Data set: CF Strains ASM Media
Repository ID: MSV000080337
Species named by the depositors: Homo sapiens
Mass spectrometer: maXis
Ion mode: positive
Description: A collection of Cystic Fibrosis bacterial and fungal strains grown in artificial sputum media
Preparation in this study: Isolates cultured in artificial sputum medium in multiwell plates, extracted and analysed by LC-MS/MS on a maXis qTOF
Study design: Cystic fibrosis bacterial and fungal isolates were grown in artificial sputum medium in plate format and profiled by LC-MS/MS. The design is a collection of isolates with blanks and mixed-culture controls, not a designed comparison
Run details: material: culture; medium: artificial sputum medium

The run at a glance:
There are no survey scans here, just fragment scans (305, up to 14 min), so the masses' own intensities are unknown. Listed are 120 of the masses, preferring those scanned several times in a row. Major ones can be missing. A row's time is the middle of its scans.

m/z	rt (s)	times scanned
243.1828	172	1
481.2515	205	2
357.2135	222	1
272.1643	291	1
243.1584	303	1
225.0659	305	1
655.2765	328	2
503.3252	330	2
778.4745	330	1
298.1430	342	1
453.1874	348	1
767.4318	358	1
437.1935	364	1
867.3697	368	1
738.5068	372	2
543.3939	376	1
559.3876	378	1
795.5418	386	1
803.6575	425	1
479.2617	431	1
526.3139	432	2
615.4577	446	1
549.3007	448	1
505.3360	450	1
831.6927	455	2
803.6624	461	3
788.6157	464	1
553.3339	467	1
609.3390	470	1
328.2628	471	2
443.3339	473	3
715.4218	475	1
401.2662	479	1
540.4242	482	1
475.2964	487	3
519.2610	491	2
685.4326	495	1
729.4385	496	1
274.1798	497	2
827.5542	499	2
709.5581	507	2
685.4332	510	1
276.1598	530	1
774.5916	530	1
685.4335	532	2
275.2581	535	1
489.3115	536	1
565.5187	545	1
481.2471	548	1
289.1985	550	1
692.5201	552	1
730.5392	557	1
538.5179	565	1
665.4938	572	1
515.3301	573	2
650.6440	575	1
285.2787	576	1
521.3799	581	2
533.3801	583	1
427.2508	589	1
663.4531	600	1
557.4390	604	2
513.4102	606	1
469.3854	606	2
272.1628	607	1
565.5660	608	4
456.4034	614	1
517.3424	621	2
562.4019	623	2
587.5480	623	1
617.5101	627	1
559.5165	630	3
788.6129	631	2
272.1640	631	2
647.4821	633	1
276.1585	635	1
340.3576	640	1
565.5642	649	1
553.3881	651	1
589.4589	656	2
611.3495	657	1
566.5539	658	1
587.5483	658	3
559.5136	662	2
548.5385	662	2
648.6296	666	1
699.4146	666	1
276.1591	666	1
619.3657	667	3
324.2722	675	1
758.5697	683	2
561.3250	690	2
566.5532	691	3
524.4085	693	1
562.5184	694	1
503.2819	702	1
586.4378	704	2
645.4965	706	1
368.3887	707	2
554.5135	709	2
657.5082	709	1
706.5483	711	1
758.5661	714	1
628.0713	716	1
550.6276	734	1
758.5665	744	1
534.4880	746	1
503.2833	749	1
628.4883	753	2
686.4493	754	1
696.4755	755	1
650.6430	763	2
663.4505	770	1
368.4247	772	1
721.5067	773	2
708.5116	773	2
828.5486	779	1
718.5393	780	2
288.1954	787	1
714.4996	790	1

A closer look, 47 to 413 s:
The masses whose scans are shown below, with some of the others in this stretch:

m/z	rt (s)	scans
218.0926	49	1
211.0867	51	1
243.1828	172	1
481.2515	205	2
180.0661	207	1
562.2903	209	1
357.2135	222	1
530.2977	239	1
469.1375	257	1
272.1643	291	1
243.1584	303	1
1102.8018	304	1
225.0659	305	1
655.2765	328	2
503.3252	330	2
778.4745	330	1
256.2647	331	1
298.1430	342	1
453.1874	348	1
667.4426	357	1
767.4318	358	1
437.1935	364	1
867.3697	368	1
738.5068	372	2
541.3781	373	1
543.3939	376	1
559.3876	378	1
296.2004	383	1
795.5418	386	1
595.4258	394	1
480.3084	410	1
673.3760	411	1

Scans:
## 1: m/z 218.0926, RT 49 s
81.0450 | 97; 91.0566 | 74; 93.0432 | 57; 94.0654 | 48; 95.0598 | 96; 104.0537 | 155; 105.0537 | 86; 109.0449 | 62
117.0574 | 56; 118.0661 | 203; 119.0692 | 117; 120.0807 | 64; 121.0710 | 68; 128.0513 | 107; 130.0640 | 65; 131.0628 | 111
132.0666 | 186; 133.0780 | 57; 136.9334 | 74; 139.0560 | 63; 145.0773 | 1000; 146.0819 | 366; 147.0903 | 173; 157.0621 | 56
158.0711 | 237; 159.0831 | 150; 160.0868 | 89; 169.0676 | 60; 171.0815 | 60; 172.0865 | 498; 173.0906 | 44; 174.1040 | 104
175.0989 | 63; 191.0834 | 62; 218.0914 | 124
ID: Ion C11H12N3O2+, likely [M+H]+ of C11H11N3O2; structure open.
Annotated peaks: 81.0450 C4H5N2+ | 94.0654 C6H8N+ | 95.0598 C5H7N2+ | 118.0661 C8H8N+ | 120.0807 C8H10N+ loss of C3H2N2O2 | 130.0640 C9H8N+ loss of C2H4N2O2 | 145.0773 C9H9N2+ loss of C2H3NO2 | 158.0711 C9H8N3+ loss of C2H4O2 | 160.0868 C9H10N3+ loss of C2H2O2 | 172.0865 C10H10N3+ loss of CH2O2 | 174.1040 C10H12N3+ loss of CO2 | 218.0914 C11H12N3O2+ precursor

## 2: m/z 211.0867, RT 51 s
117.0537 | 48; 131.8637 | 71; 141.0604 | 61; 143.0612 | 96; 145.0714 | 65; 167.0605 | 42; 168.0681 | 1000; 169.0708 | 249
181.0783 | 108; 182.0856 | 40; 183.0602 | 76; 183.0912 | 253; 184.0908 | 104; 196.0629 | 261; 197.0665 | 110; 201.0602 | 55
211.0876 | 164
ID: Tentative composition C13H11N2O+. The call may need more than this one scan.
Possible structures for C13H10N2O [M+H]+ (probability): Pyocyanin, C[n+]1c2ccccc2nc2c([O-])cccc21 56% | not listed 44%
Annotated peaks: 143.0612 C9H7N2+ loss of C4H4O | 167.0605 C11H7N2+ loss of C2H4O | 183.0912 C12H11N2+ loss of CO | 211.0876 C13H11N2O+ precursor

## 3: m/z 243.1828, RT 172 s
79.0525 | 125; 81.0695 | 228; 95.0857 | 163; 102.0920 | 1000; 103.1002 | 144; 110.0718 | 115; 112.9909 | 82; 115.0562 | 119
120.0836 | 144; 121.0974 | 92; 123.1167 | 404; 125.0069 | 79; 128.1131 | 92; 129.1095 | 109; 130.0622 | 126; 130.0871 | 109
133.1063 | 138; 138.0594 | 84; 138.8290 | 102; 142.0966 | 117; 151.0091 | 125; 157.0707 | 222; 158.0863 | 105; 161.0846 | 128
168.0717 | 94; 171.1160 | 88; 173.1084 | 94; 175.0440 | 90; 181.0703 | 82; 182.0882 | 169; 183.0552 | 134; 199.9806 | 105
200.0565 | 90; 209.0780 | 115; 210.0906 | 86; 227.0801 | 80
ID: Fragments with one fitting formula: 130.0871 C6H12NO2+, 123.1167 C9H15+, 95.0857 C7H11+.

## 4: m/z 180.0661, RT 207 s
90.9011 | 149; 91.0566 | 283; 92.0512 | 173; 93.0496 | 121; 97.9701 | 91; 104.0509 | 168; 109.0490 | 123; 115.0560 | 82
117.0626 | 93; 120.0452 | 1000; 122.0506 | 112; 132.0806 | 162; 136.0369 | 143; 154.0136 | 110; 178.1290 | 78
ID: Ion C9H10NO3+, likely [M+H]+ of C9H9NO3; structure open.

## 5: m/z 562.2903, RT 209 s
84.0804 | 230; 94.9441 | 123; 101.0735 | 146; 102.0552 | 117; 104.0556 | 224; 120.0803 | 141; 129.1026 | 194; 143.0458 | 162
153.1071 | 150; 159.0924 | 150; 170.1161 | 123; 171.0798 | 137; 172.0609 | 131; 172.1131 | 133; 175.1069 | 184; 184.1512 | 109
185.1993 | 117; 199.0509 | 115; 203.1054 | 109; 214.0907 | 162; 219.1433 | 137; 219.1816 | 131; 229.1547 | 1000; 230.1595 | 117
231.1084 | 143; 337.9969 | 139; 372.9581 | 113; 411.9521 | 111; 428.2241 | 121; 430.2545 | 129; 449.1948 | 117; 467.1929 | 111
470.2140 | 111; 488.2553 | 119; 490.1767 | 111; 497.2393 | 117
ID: Fragments with one fitting formula: 172.1131 C12H14N+, 102.0552 C4H8NO2+, 84.0804 C5H10N+. Commonly read as 84.0804 (lysine or pipecolate immonium), though other structures fit.

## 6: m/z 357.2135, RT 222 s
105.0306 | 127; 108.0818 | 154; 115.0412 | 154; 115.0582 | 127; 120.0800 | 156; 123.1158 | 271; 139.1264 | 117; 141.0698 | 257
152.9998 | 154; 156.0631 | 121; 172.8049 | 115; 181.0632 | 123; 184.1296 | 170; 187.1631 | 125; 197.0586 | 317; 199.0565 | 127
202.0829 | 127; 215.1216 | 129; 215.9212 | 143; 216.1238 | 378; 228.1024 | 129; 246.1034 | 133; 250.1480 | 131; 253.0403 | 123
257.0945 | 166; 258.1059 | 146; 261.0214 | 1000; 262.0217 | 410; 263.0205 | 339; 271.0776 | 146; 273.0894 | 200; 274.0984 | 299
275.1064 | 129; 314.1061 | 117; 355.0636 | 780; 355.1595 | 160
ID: Fragments with one fitting formula: 141.0698 C11H9+, 108.0818 C7H10N+.

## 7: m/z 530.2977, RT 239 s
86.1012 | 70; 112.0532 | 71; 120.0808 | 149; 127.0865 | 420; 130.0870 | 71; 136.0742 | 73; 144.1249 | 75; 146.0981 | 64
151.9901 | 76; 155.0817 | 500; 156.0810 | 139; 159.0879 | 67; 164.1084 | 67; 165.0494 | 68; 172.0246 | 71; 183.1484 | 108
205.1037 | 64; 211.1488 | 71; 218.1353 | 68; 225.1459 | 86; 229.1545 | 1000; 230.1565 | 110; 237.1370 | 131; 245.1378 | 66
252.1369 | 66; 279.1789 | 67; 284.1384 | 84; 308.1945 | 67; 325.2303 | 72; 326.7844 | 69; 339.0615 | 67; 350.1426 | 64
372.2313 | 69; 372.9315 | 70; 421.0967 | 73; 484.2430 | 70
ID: Tentative composition C27H40N5O6+. This scan alone may not settle the call.
Possible structures for C27H39N5O6 [M+H]+ (probability): CCC(C)C(NC(=O)C1CCCN1C(=O)C(Cc1ccccc1)NC(=O)C1CCCN1C(=O)CN)C(=O)O 10% | CC(C)CC(NC(=O)C1CCCN1C(=O)C(Cc1ccccc1)NC(=O)C1CCCN1C(=O)CN)C(=O)O 5% | not listed 85%
Annotated peaks: 120.0808 C8H10N+ | 127.0865 C6H11N2O+ | 130.0870 C6H12NO2+ | 144.1249 C5H14N5+ | 155.0817 C7H11N2O2+ | 156.0810 C11H10N+ | 159.0879 C5H11N4O2+ | 164.1084 C10H14NO+ | 183.1484 C10H19N2O+ | 211.1488 C16H19+ | 225.1459 C8H21N2O5+ | 229.1545 C11H21N2O3+ | 237.1370 C16H17N2+ | 284.1384 C16H18N3O2+ | 325.2303 C21H29N2O+ | 484.2430 C26H34N3O6+ loss of CH6N2

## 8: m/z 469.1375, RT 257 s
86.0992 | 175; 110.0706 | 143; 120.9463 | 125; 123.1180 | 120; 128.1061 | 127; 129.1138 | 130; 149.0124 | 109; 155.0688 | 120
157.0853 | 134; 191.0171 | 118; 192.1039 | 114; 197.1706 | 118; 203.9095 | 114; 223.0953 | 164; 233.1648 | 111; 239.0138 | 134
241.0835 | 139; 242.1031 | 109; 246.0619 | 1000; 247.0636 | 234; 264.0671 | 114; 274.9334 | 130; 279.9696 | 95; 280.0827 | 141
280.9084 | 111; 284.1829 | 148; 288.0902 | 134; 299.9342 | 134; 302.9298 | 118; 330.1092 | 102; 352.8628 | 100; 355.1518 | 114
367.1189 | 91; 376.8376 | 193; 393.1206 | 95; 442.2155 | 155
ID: Fragments with one fitting formula: 123.1180 C9H15+. Formula candidates: C19H25N4O8S+, score 0.11.

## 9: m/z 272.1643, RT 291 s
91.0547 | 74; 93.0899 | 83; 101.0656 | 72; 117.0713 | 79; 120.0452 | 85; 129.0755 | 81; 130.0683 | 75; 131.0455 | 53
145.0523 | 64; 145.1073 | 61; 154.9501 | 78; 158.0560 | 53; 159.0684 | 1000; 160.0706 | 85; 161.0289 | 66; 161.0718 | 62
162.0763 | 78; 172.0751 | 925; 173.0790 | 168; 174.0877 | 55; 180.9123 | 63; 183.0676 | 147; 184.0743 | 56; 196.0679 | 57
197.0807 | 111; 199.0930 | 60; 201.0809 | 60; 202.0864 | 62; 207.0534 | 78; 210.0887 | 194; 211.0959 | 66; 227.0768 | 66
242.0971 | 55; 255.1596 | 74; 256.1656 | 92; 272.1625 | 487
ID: Ion C17H22NO2+, likely [M+H]+ of C17H21NO2; structure open.
Annotated peaks: 91.0547 C7H7+ | 117.0713 C9H9+ | 120.0452 C7H6NO+ | 172.0751 C11H10NO+ | 202.0864 C12H12NO2+ loss of C5H10 | 272.1625 C17H22NO2+ precursor

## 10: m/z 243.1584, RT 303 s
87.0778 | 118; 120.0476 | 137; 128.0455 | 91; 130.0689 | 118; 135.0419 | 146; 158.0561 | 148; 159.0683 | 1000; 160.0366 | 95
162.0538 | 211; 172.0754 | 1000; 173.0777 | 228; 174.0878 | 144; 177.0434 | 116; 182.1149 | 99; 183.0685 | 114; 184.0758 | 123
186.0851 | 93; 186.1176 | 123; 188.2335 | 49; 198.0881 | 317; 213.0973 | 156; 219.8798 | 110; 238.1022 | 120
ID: Tentative composition C16H20NO+. The selected precursor is its M+1 isotope peak.

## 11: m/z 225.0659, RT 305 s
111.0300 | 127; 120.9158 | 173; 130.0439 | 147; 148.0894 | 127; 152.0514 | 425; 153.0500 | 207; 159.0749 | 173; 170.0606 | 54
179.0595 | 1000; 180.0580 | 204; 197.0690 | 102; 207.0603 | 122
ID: The ion is C13H9N2O2+. This scan alone may not settle the call.

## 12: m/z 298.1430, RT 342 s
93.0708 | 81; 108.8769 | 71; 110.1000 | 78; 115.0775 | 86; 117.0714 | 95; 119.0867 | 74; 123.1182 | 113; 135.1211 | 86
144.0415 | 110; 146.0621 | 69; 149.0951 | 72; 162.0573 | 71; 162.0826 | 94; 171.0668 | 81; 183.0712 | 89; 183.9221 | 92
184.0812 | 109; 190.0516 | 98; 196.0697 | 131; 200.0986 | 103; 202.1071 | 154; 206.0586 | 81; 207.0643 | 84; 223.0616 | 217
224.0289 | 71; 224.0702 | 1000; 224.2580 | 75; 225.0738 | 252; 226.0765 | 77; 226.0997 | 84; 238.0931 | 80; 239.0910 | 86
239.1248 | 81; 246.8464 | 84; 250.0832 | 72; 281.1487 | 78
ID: Ion C18H20NO3+, likely [M+H]+ of C18H19NO3; structure open.
Annotated peaks: 93.0708 C7H9+ | 119.0867 C9H11+ | 123.1182 C9H15+ | 149.0951 C10H13O+ | 190.0516 C10H8NO3+ | 224.0702 C14H10NO2+ loss of C4H10O

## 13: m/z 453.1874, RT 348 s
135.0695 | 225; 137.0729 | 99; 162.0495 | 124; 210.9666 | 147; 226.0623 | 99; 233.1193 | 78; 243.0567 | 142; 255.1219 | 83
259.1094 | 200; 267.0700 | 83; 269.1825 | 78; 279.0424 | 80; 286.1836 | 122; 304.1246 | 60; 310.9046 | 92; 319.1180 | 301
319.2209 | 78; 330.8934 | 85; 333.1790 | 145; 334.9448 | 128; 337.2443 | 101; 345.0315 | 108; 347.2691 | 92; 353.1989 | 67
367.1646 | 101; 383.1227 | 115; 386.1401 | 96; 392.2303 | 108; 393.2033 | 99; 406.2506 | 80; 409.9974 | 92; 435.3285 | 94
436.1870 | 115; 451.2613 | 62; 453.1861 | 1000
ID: Tentative composition C24H30NaO7+. This ion alone may not settle the call.

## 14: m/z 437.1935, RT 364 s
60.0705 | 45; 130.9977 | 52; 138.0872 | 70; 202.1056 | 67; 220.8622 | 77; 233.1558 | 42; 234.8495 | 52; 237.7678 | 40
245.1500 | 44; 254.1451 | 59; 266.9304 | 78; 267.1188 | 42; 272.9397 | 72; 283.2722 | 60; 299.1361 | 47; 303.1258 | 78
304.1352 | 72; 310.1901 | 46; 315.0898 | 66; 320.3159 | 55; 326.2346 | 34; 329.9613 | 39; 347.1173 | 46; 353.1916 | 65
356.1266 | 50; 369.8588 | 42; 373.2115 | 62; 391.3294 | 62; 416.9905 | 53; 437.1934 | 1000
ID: Tentative composition C24H30NaO6+. This scan alone may not settle the call.

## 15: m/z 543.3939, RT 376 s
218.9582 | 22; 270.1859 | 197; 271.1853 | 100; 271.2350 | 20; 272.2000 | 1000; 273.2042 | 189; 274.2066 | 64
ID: Tentative composition C36H51N2O2+. This scan alone may not settle the call.
Annotated peaks: 270.1859 C18H24NO+ | 272.2000 C18H26NO+

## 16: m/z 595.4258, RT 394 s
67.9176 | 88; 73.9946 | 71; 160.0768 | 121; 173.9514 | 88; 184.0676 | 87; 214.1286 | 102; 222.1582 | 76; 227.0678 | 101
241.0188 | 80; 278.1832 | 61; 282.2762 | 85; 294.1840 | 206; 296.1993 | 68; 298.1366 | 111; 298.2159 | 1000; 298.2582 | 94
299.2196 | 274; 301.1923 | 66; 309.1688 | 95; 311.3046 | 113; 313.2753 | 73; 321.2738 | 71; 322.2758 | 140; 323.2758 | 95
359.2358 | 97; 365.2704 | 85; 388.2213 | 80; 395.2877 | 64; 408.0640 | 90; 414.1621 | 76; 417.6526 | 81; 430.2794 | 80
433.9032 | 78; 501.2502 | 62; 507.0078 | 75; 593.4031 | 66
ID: Tentative composition C40H55N2O2+. This scan alone may not settle the call.
Annotated peaks: 160.0768 C10H10NO+ | 294.1840 C20H24NO+ | 296.1993 C20H26NO+ | 298.2159 C20H28NO+ | 301.1923 C18H25N2O2+ | 311.3046 C19H39N2O+ | 322.2758 C20H36NO2+ | 323.2758 C24H35+ | 359.2358 C26H31O+

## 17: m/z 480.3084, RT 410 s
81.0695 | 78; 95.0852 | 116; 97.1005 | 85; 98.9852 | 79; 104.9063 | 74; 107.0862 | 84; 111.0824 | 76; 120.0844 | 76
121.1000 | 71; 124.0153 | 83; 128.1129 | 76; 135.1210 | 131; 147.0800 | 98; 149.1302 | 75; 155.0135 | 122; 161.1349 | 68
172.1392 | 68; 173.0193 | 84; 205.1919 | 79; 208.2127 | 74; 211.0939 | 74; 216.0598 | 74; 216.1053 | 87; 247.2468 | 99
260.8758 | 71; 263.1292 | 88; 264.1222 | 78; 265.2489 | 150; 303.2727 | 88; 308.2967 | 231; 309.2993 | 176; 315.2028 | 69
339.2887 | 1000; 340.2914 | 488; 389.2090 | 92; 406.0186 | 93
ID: Lipid: LPE 18:1 (C23H46NO7P, [M+H]+). The chain is known only by its carbons and double bonds.
Annotated peaks: 81.0695 C6H9+ | 95.0852 C7H11+ | 97.1005 C7H13+ | 98.9852 H4O4P+ | 107.0862 C8H11+ | 121.1000 C9H13+ | 124.0153 C2H7NO3P+ | 147.0800 C10H11O+ | 263.1292 C15H19O4+ | 264.1222 C14H18NO4+ | 308.2967 C20H38NO+ | 339.2887 C21H39O3+

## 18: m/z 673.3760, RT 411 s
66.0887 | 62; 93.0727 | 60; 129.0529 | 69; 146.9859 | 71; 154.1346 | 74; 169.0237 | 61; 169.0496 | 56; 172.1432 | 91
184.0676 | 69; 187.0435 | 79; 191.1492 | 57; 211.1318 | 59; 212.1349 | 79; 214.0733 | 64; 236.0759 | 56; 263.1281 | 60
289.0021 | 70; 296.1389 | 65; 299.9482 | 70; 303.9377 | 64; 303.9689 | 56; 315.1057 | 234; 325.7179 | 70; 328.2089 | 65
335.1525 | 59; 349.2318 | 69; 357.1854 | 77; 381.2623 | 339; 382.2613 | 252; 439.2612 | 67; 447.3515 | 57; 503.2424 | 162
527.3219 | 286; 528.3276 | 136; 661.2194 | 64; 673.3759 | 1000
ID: Tentative composition C32H58NaO13+.

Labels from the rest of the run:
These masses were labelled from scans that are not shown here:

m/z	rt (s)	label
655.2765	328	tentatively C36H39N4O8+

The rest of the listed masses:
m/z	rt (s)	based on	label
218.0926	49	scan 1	probably C11H11N3O2 [M+H]+
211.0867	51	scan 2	tentatively C13H11N2O+
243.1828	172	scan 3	not assigned
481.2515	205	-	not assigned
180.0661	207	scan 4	probably C9H9NO3 [M+H]+
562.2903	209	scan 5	not assigned
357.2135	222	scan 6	not assigned
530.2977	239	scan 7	tentatively C27H40N5O6+
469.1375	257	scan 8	not assigned
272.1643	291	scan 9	probably C17H21NO2 [M+H]+
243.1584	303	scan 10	perhaps an isotope peak of C16H20NO+
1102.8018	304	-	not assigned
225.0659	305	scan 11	probably C13H9N2O2+
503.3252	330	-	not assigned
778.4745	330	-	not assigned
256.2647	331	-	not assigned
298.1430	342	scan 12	probably C18H19NO3 [M+H]+
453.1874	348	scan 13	tentatively C24H30NaO7+
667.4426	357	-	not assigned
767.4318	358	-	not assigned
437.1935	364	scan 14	tentatively C24H30NaO6+
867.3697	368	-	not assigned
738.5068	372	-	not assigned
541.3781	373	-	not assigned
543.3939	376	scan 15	tentatively C36H51N2O2+
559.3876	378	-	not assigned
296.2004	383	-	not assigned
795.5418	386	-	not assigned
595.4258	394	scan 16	tentatively C40H55N2O2+
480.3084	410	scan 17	LPE 18:1, C23H46NO7P [M+H]+
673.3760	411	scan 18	tentatively C32H58NaO13+